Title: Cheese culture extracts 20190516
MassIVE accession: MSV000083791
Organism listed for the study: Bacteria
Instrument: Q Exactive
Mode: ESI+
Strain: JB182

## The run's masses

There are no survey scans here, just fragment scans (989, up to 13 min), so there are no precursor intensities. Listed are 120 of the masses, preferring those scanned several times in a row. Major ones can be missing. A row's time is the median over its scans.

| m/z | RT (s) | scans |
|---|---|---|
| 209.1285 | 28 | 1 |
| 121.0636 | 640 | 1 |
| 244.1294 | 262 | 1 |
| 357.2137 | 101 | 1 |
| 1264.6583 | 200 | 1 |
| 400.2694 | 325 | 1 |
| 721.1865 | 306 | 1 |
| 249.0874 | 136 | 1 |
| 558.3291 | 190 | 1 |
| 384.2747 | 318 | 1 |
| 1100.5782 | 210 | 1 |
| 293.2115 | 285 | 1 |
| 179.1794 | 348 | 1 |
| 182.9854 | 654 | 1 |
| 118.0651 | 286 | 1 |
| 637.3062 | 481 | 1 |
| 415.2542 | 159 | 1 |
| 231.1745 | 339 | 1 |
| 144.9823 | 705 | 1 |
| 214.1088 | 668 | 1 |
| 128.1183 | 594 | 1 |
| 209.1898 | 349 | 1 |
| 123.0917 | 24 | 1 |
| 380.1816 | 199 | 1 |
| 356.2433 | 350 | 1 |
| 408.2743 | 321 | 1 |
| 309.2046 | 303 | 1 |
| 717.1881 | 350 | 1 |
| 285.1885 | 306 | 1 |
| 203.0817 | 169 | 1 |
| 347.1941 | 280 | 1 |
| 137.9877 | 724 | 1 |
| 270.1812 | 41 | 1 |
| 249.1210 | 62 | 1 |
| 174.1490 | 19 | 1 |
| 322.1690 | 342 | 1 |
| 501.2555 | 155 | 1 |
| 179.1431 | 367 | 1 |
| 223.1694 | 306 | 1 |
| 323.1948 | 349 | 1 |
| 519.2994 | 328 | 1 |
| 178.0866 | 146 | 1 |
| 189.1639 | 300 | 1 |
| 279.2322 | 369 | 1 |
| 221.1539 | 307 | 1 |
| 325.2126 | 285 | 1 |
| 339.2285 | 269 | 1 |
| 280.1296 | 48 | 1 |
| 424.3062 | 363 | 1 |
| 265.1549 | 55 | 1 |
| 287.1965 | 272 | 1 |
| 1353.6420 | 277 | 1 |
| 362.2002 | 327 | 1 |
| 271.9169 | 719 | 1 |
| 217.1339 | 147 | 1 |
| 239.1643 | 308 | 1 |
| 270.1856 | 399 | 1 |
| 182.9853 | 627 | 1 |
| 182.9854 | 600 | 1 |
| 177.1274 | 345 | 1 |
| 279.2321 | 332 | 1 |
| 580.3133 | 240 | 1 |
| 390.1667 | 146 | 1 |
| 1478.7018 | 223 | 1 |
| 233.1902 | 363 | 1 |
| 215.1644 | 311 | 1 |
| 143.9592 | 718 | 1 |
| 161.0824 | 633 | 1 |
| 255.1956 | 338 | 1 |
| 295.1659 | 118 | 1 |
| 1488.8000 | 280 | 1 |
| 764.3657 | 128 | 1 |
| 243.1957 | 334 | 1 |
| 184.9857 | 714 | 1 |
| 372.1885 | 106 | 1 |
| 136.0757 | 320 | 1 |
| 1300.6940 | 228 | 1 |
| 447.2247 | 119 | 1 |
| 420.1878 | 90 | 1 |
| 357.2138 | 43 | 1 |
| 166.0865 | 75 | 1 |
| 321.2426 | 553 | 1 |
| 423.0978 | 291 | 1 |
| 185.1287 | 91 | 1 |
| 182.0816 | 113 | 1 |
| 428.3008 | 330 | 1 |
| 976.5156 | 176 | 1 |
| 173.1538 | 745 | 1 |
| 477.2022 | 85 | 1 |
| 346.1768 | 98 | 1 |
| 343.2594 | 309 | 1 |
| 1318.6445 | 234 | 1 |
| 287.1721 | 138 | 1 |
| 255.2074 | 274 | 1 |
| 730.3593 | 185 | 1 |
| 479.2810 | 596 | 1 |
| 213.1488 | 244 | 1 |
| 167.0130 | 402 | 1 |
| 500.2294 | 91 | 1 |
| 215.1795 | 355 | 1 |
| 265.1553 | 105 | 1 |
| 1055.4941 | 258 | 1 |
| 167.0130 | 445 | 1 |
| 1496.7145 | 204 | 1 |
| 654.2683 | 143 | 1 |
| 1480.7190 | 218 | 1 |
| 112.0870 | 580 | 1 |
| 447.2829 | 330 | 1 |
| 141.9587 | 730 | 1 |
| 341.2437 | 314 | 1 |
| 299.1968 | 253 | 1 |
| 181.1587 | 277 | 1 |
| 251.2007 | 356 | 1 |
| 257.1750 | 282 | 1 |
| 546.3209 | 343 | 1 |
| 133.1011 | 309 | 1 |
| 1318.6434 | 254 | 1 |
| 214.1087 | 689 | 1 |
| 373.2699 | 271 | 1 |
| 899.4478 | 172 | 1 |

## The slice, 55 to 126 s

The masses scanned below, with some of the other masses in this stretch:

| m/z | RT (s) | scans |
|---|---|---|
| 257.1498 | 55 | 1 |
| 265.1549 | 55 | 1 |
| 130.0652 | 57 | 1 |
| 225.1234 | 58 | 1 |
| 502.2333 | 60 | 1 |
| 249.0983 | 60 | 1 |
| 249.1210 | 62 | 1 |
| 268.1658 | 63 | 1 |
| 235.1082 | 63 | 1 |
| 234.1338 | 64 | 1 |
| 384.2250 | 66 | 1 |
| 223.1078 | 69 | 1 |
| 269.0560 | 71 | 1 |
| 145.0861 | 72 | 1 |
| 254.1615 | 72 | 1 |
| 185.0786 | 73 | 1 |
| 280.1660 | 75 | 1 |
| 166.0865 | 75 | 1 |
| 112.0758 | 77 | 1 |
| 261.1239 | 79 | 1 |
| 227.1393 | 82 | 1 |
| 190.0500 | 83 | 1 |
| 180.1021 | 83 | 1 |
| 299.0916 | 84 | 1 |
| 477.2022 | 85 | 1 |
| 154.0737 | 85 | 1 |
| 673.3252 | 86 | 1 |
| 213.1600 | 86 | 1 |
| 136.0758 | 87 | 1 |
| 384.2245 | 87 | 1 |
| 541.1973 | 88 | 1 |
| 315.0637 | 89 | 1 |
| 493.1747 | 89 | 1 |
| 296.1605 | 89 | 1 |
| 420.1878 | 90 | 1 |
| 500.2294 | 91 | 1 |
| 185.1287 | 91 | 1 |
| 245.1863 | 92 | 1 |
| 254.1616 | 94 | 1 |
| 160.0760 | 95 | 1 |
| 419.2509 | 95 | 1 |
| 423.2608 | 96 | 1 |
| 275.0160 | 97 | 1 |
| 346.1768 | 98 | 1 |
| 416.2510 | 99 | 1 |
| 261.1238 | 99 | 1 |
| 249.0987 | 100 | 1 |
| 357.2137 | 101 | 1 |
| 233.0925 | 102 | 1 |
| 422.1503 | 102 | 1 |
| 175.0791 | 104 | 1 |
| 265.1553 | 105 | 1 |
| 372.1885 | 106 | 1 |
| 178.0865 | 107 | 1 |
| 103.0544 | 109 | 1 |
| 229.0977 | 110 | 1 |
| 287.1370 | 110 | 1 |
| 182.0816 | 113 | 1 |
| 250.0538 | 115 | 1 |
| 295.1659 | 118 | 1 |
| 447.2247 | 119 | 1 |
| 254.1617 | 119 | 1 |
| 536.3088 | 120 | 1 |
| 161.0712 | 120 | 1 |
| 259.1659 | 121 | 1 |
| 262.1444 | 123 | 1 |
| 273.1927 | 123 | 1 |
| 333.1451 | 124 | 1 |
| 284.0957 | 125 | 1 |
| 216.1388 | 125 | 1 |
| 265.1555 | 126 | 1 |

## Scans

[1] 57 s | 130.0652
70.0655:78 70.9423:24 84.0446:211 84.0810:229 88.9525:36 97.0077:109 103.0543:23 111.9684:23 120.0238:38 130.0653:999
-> Best ion formula, uncertain: C9H8N+.

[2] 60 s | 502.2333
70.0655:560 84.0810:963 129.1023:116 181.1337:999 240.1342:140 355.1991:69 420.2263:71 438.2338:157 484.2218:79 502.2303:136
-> Low-mass fragments fit 129.1023 C6H13N2O+, 84.0810 C5H10N+, 70.0655 C4H8N+. Commonly read as 84.0810 (lysine or pipecolate immonium), 70.0655 (proline immonium), though other structures fit. Candidate ion formulas, none certain: C21H36N5O7S+, score 0.30. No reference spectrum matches.

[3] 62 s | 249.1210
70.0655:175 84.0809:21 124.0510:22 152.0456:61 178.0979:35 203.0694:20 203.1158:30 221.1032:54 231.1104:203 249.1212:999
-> Likely formula C11H18N2O3 ([M+Na]+, ion C11H18N2NaO3+). Another ion of the same compound would help confirm this. Estimated probability 0.90.
Annotated peaks: 70.0655 = C4H8N+; 84.0809 = C5H10N+; 124.0510 = C7H8O2+•; 203.1158 = C10H16N2NaO+ loss of CH2O2; 231.1104 = C11H16N2NaO2+ loss of H2O; 249.1212 = precursor

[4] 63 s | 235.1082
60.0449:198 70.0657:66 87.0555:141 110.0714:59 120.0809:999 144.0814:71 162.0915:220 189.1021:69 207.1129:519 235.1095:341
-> Tentatively CYCLO(-PHE-SER), O=C1NC(Cc2ccccc2)C(=O)NC1CO or a related isomer (C12H14N2O3, [M+H]+). Estimated probability 0.62. Class: Carboxylic acids and derivatives.
Annotated peaks: 60.0449 = C2H6NO+; 70.0657 = C4H8N+; 87.0555 = C3H7N2O+; 120.0809 = C8H10N+; 144.0814 = C10H10N+ loss of C2H5NO3; 162.0915 = C10H12NO+ loss of C2H3NO2; 189.1021 = C11H13N2O+ loss of CH2O2; 207.1129 = C11H15N2O2+ loss of CO; 235.1095 = precursor

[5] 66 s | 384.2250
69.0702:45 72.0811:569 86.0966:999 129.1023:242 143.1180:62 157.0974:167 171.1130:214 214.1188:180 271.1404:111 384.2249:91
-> Best ion formula, uncertain: C17H30N5O5+. Estimated probability 0.65.
Candidates for C17H29N5O5 [M+H]+, with the chance of each: 5% CCC(C)C1NC(=O)CNC(=O)CNC(=O)C(C(C)C)NC(=O)CNC1=O (in silico); 5% CCC(C)C1NC(=O)CNC(=O)C(C(C)C)NC(=O)CNC(=O)CNC1=O (in silico); 90% other
Annotated peaks: 69.0702 = C5H9+; 72.0811 = C4H10N+; 86.0966 = C5H12N+; 129.1023 = C6H13N2O+; 143.1180 = C7H15N2O+; 157.0974 = C7H13N2O2+; 171.1130 = C8H15N2O2+; 214.1188 = C9H16N3O3+; 271.1404 = C11H19N4O4+; 384.2249 = precursor

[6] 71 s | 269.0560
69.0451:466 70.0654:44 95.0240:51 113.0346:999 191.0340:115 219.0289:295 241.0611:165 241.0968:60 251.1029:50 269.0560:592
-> Losses from the precursor: CO to 241.0611. Candidate ion formulas, none certain: C14H9N2O4+, score 0.65. The first would be C14H8N2O4 as [M+H]+. If C14H9N2O4+: fragment formulas: 241.0611 C13H9N2O3+, 191.0340 C10H7O4+, 95.0240 C4H3N2O+. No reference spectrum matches.

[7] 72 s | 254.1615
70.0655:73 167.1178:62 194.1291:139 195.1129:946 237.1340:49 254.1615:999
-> Tentatively Verpacamide A, NC(N)=NCCCC1NC(=O)C2CCCN2C1=O or a related isomer (C11H19N5O2, [M+H]+). Estimated probability 0.60.
Annotated peaks: 70.0655 = C4H8N+; 167.1178 = C9H15N2O+ loss of C2H5N3O; 194.1291 = C10H16N3O+ loss of CH4N2O; 195.1129 = C10H15N2O2+ loss of CH5N3; 237.1340 = C11H17N4O2+ loss of NH3; 254.1615 = precursor

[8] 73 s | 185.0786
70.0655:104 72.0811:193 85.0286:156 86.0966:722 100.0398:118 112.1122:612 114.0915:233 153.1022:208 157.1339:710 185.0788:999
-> Formula: undetermined. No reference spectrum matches.

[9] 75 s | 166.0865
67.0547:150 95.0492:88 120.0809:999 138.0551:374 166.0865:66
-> Tentatively Phenylalanine, NC(Cc1ccccc1)C(=O)O (C9H11NO2, [M+H]+). Estimated probability 0.67.
Candidates for C9H11NO2 [M+H]+, with the chance of each: 67% Phenylalanine, NC(Cc1ccccc1)C(=O)O; 4% 2-amino-2-cyclohepta-2,4,6-trien-1-ylacetic acid, NC(C(=O)O)C1C=CC=CC=C1; 29% other
Annotated peaks: 67.0547 = C5H7+ loss of C4H5NO2; 95.0492 = C6H7O+ loss of C3H5NO; 120.0809 = C8H10N+ loss of CH2O2; 138.0551 = C7H8NO2+ loss of C2H4; 166.0865 = precursor

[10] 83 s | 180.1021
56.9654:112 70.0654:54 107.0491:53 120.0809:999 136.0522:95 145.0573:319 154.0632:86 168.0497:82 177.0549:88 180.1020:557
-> Likely formula C10H13NO2 ([M+H]+, ion C10H14NO2+). Estimated probability 0.71.
Annotated peaks: 70.0654 = C4H8N+; 107.0491 = C7H7O+ loss of C3H7NO; 120.0809 = C8H10N+ loss of C2H4O2; 180.1020 = precursor

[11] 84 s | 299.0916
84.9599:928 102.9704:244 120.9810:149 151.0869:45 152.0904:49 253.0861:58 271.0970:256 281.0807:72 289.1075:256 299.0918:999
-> Reads as calcium adduct ion (CaC11H19N2O5+). Estimated probability 0.66.

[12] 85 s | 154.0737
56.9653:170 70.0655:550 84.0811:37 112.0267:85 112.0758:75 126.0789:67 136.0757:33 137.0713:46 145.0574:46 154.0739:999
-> Losses from the precursor: CO to 126.0789, C3H6 to 112.0267. Low-mass fragments fit 137.0713 C7H9N2O+, 112.0758 C6H10NO+, 84.0811 C5H10N+. Formula: undetermined. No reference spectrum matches.

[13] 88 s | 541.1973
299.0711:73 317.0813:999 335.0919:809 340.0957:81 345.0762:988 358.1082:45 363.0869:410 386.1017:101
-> Candidate ion formulas, none certain: C31H29N2O7+, score 0.58. The first would be C31H28N2O7 as [M+H]+. If C31H29N2O7+: assigned product ions: 386.1017 C23H16NO5+, 363.0869 C21H15O6+, 358.1082 C22H16NO4+, 345.0762 C21H13O5+, 335.0919 C20H15O5+, 317.0813 C20H13O4+, 299.0711 C20H11O3+. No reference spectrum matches.

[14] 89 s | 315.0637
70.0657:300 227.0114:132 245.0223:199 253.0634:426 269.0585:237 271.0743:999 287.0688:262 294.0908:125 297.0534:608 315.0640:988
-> Losses from the precursor: H2O to 297.0534, CO to 287.0688, CO2 to 271.0743, CH2O2 to 269.0585. Low-mass fragments fit 70.0657 C4H8N+. Commonly read as 70.0657 (proline immonium), though other structures fit. Formula: undetermined. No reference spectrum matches.

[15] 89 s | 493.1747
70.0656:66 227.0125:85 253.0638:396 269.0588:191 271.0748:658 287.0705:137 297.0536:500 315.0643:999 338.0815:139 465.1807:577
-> Losses from the precursor: CO to 465.1807. Low-mass fragments fit 70.0656 C4H8N+. Formula: undetermined. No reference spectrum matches.

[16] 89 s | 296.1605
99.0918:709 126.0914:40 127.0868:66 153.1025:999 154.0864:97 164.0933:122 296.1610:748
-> Best ion formula, uncertain: C14H22N3O4+. Estimated probability 0.59.
Annotated peaks: 99.0918 = C5H11N2+; 126.0914 = C7H12NO+; 127.0868 = C6H11N2O+; 153.1025 = C8H13N2O+; 154.0864 = C8H12NO2+; 296.1610 = precursor

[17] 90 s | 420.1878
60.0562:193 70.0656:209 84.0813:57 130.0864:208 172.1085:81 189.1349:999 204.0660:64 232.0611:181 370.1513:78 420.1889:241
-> Low-mass fragments fit 172.1085 C7H14N3O2+, 130.0864 C6H12NO2+, 84.0813 C5H10N+, 70.0656 C4H8N+. Commonly read as 70.0656 (proline immonium), though other structures fit. Candidate ion formulas, none certain: C19H26N5O6+, score 0.28. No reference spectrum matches.

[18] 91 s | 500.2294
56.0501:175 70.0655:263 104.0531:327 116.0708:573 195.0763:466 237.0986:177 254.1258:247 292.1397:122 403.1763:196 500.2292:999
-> Likely formula C20H33N7O6S ([M+H]+, ion C20H34N7O6S+). Estimated probability 0.90.
Annotated peaks: 56.0501 = C3H6N+; 70.0655 = C4H8N+; 104.0531 = C4H10NS+; 116.0708 = C5H10NO2+; 195.0763 = C9H11N2O3+; 237.0986 = C10H13N4O3+; 254.1258 = C10H16N5O3+; 403.1763 = C15H27N6O5S+ loss of C5H7NO; 500.2292 = precursor

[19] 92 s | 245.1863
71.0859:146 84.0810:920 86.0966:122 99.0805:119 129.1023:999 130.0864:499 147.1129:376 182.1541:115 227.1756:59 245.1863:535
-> Tentatively 6-amino-2-(hexanoylamino)hexanoic acid, CCCCCC(=O)NC(CCCCN)C(=O)O (C12H24N2O3, [M+H]+). Estimated probability 0.63. Class: Carboxylic acids and derivatives.
Candidates for C12H24N2O3 [M+H]+, with the chance of each: 63% 6-amino-2-(hexanoylamino)hexanoic acid, CCCCCC(=O)NC(CCCCN)C(=O)O; 5% 2-amino-6-(hexanoylamino)hexanoic acid, CCCCCC(=O)NCCCCC(N)C(=O)O; 32% other
Annotated peaks: 71.0859 = C5H11+; 84.0810 = C5H10N+; 86.0966 = C5H12N+; 99.0805 = C6H11O+; 129.1023 = C6H13N2O+; 130.0864 = C6H12NO2+; 147.1129 = C6H15N2O2+ loss of C6H10O; 182.1541 = C11H20NO+ loss of CH5NO2; 227.1756 = C12H23N2O2+ loss of H2O; 245.1863 = precursor

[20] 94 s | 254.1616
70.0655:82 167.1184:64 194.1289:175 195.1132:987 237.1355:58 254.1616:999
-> Tentatively Verpacamide A, NC(N)=NCCCC1NC(=O)C2CCCN2C1=O or a related isomer (C11H19N5O2, [M+H]+). Estimated probability 0.60.
Annotated peaks: 70.0655 = C4H8N+; 167.1184 = C9H15N2O+ loss of C2H5N3O; 194.1289 = C10H16N3O+ loss of CH4N2O; 195.1132 = C10H15N2O2+ loss of CH5N3; 237.1355 = C11H17N4O2+ loss of NH3; 254.1616 = precursor

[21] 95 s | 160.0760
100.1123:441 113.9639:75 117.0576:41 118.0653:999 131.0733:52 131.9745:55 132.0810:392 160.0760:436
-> [M+H]+ of C10H9NO, probably Indole-3-acetaldehyde, O=CCc1c[nH]c2ccccc12. Estimated probability 0.75. Class: Indoles and derivatives.
Candidates for C10H9NO [M+H]+, with the chance of each: 75% Indole-3-acetaldehyde, O=CCc1c[nH]c2ccccc12; 25% other
Annotated peaks: 118.0653 = C8H8N+ loss of C2H2O; 132.0810 = C9H10N+ loss of CO; 160.0760 = precursor

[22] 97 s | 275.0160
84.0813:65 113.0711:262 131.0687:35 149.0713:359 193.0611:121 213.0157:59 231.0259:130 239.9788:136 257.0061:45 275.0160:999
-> Losses from the precursor: H2O to 257.0061, H2O + NH3 to 239.9788, CO2 to 231.0259. Candidate ion formulas, none certain: C9H11N2O4S2+, score 0.82. The first would be C9H10N2O4S2 as [M+H]+. If C9H11N2O4S2+: fragment formulas: 257.0061 C9H9N2O3S2+, 239.9788 C9H6NO3S2+, 231.0259 C8H11N2O2S2+, 213.0157 C8H9N2OS2+, 193.0611 C9H9N2O3+, 149.0713 C8H9N2O+, 113.0711 C5H9N2O+. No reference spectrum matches.

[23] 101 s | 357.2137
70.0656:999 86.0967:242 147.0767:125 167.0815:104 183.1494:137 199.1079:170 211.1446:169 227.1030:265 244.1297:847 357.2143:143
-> Likely formula C16H28N4O5 ([M+H]+, ion C16H29N4O5+). Estimated probability 0.97.
Candidates for C16H28N4O5 [M+H]+, with the chance of each: 24% Leu-Pro-Gln, CC(C)CC(N)C(=O)N1CCCC1C(=O)NC(CCC(N)=O)C(=O)O; 15% Ile-Pro-Gln, CCC(C)C(N)C(=O)N1CCCC1C(=O)NC(CCC(N)=O)C(=O)O; 61% other
Annotated peaks: 70.0656 = C4H8N+; 86.0967 = C5H12N+; 147.0767 = C5H11N2O3+; 167.0815 = C8H11N2O2+; 183.1494 = C10H19N2O+; 199.1079 = C9H15N2O3+; 211.1446 = C11H19N2O2+; 227.1030 = C10H15N2O4+; 244.1297 = C10H18N3O4+; 357.2143 = precursor

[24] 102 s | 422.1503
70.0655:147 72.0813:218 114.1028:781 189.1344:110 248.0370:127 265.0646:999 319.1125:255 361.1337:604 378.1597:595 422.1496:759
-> Losses from the precursor: CO2 to 378.1597. Candidate ion formulas, none certain: C26H20N3O3+, score 0.71. The first would be C26H19N3O3 as [M+H]+. If C26H20N3O3+: assigned ions: 378.1597 C25H20N3O+, 361.1337 C25H17N2O+, 319.1125 C24H15O+, 70.0655 C4H8N+. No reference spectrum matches.

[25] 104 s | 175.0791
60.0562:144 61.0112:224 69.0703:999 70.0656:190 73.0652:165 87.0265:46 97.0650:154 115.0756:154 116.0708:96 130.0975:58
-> Low-mass fragments fit 130.0975 C5H12N3O+, 115.0756 C6H11O2+, 97.0650 C6H9O+, 73.0652 C4H9O+, 69.0703 C5H9+. Formula: undetermined. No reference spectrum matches.

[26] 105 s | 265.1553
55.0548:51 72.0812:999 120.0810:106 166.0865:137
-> [M+H]+ of C14H20N2O3; probably Valylphenylalanine, CC(C)C(N)C(=O)NC(Cc1ccccc1)C(=O)O or a near isomer. Estimated probability 0.77.
Annotated peaks: 55.0548 = C4H7+; 72.0812 = C4H10N+; 120.0810 = C8H10N+; 166.0865 = C9H12NO2+ loss of C5H9NO

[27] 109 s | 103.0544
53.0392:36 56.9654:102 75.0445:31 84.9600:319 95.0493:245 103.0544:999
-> Best ion formula, uncertain: C8H7+. Another ion of the same compound would help confirm this.

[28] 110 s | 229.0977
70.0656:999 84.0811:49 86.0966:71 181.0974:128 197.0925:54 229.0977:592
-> Low-mass fragments fit 70.0656 C4H8N+. Commonly read as 70.0656 (proline immonium), though other structures fit. Candidate ion formulas, none certain: C13H13N2O2+, score 0.86. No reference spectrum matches.

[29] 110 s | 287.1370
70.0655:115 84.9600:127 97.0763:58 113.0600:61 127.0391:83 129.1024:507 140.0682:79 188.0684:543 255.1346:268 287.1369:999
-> Likely formula C14H20N2O3 ([M+Na]+, ion C14H20N2NaO3+). This scan alone may not settle the call. Estimated probability 0.75.
Candidates for C14H20N2O3 [M+Na]+, with the chance of each: 13% Valylphenylalanine, CC(C)C(N)C(=O)NC(Cc1ccccc1)C(=O)O; 8% Phenylalanylvaline, CC(C)C(NC(=O)C(N)Cc1ccccc1)C(=O)O; 79% other
Annotated peaks: 70.0655 = C4H8N+; 97.0763 = C5H9N2+; 113.0600 = C6H9O2+; 127.0391 = C6H7O3+; 129.1024 = C6H13N2O+; 140.0682 = C5H11NNaO2+; 188.0684 = C9H11NNaO2+ loss of C5H9NO; 287.1369 = precursor

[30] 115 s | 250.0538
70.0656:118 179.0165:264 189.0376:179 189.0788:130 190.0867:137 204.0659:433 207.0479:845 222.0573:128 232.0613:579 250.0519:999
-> Losses from the precursor: HNCO to 207.0479. Low-mass fragments fit 70.0656 C4H8N+. Formula: undetermined. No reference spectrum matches.

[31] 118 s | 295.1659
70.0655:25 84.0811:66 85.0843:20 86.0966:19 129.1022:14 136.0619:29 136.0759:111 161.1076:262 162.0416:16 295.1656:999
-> Likely formula C15H22N2O4 ([M+H]+, ion C15H23N2O4+). Estimated probability 0.78.
Candidates for C15H22N2O4 [M+H]+, with the chance of each: 16% Cc1cc2nc(C)n(CC(O)C(O)C(O)CO)c2cc1C (in silico); 84% other
Annotated peaks: 70.0655 = C4H8N+; 84.0811 = C5H10N+; 86.0966 = C5H12N+; 129.1022 = C6H13N2O+; 136.0759 = C8H10NO+; 161.1076 = C10H13N2+; 295.1656 = precursor

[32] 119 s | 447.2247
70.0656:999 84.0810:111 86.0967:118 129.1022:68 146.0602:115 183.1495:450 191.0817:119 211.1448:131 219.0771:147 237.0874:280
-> Best ion formula, uncertain: C22H31N4O6+. This spectrum alone may not be enough to confirm it. Estimated probability 0.54.
Annotated peaks: 70.0656 = C4H8N+; 84.0810 = C5H10N+; 86.0967 = C5H12N+; 129.1022 = C6H13N2O+; 146.0602 = C9H8NO+; 183.1495 = C10H19N2O+; 191.0817 = C10H11N2O2+; 211.1448 = C11H19N2O2+; 219.0771 = C11H11N2O3+; 237.0874 = C11H13N2O4+

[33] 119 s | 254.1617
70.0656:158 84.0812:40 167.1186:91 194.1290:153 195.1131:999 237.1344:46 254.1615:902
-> Tentatively Verpacamide A, NC(N)=NCCCC1NC(=O)C2CCCN2C1=O or a related isomer (C11H19N5O2, [M+H]+). Estimated probability 0.60. Class: Carboxylic acids and derivatives.
Annotated peaks: 70.0656 = C4H8N+; 84.0812 = C5H10N+; 167.1186 = C9H15N2O+ loss of C2H5N3O; 194.1290 = C10H16N3O+ loss of CH4N2O; 195.1131 = C10H15N2O2+ loss of CH5N3; 237.1344 = C11H17N4O2+ loss of NH3; 254.1615 = precursor

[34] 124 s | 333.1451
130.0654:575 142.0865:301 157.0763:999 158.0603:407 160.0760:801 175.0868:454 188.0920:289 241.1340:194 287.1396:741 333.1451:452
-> Likely formula C17H20N2O5 ([M+H]+, ion C17H21N2O5+). Estimated probability 0.77.
Candidates for C17H20N2O5 [M+H]+, with the chance of each: 12% CC(C)CC1(C(=O)O)NC(C(=O)O)CC12C(=O)Nc1ccccc12 (in silico); 88% other
Annotated peaks: 130.0654 = C9H8N+; 142.0865 = C7H12NO2+; 157.0763 = C10H9N2+; 158.0603 = C10H8NO+; 160.0760 = C10H10NO+; 175.0868 = C10H11N2O+; 188.0920 = C8H14NO4+; 241.1340 = C15H17N2O+ loss of C2H4O4; 287.1396 = C16H19N2O3+ loss of CH2O2; 333.1451 = precursor

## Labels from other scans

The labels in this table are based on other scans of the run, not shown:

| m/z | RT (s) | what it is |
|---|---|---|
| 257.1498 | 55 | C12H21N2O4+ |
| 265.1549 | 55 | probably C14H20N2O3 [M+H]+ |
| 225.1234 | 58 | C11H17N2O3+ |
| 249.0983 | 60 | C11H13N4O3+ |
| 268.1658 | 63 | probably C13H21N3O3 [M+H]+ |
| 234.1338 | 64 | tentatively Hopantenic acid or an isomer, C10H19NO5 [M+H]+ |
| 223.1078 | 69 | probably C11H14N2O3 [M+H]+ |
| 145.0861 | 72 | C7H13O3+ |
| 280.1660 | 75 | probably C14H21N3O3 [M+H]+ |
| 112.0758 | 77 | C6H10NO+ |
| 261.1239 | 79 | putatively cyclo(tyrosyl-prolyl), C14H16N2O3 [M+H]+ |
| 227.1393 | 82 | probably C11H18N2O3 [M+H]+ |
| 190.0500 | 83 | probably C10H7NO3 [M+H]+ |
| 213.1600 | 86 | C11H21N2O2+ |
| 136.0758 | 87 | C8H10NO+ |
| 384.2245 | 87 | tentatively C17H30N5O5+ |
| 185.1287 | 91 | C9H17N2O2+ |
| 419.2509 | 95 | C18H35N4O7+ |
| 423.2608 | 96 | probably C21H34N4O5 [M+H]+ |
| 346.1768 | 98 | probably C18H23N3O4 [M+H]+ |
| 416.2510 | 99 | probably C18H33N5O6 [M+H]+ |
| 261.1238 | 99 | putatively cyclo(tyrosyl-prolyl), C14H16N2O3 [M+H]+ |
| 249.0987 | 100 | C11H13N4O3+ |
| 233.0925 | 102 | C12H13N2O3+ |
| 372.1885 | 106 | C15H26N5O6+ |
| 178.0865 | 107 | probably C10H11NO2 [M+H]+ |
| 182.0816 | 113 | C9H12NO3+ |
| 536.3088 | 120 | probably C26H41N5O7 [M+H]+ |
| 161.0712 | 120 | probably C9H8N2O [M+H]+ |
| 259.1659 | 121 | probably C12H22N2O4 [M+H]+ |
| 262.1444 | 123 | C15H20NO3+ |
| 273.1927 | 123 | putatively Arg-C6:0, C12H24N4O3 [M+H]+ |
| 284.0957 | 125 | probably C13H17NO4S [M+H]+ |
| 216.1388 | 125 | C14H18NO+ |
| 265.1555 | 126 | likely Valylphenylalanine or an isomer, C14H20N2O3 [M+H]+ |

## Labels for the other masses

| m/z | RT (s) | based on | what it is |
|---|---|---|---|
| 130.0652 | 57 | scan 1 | tentatively C9H8N+ |
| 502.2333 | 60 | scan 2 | no label |
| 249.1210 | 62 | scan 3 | probably C11H18N2O3 [M+Na]+ |
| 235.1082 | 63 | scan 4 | tentatively CYCLO(-PHE-SER) or an isomer, C12H14N2O3 [M+H]+ |
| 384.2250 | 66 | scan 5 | tentatively C17H30N5O5+ |
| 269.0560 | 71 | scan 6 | no label |
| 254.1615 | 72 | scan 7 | tentatively Verpacamide A or an isomer, C11H19N5O2 [M+H]+ |
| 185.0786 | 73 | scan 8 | no label |
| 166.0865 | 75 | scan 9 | tentatively Phenylalanine, C9H11NO2 [M+H]+ |
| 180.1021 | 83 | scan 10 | probably C10H13NO2 [M+H]+ |
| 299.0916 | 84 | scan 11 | probably a calcium adduct ion |
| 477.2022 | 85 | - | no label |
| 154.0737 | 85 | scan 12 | no label |
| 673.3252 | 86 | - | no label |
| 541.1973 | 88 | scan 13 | no label |
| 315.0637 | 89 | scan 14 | no label |
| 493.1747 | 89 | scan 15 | no label |
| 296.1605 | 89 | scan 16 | tentatively C14H22N3O4+ |
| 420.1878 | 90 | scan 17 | no label |
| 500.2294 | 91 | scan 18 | probably C20H33N7O6S [M+H]+ |
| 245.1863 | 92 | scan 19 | tentatively 6-amino-2-(hexanoylamino)hexanoic acid, C12H24N2O3 [M+H]+ |
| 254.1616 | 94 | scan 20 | tentatively Verpacamide A or an isomer, C11H19N5O2 [M+H]+ |
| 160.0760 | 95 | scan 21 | likely Indole-3-acetaldehyde, C10H9NO [M+H]+ |
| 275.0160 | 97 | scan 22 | no label |
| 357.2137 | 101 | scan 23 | probably C16H28N4O5 [M+H]+ |
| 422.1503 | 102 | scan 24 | no label |
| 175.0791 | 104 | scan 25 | no label |
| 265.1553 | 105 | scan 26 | likely Valylphenylalanine or an isomer, C14H20N2O3 [M+H]+ |
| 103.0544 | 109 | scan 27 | tentatively C8H7+ |
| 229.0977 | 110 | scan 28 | no label |
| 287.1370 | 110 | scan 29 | probably C14H20N2O3 [M+Na]+ |
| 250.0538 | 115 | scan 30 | no label |
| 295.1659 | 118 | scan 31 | probably C15H22N2O4 [M+H]+ |
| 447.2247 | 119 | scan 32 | tentatively C22H31N4O6+ |
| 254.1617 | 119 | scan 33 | tentatively Verpacamide A or an isomer, C11H19N5O2 [M+H]+ |
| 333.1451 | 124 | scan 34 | probably C17H20N2O5 [M+H]+ |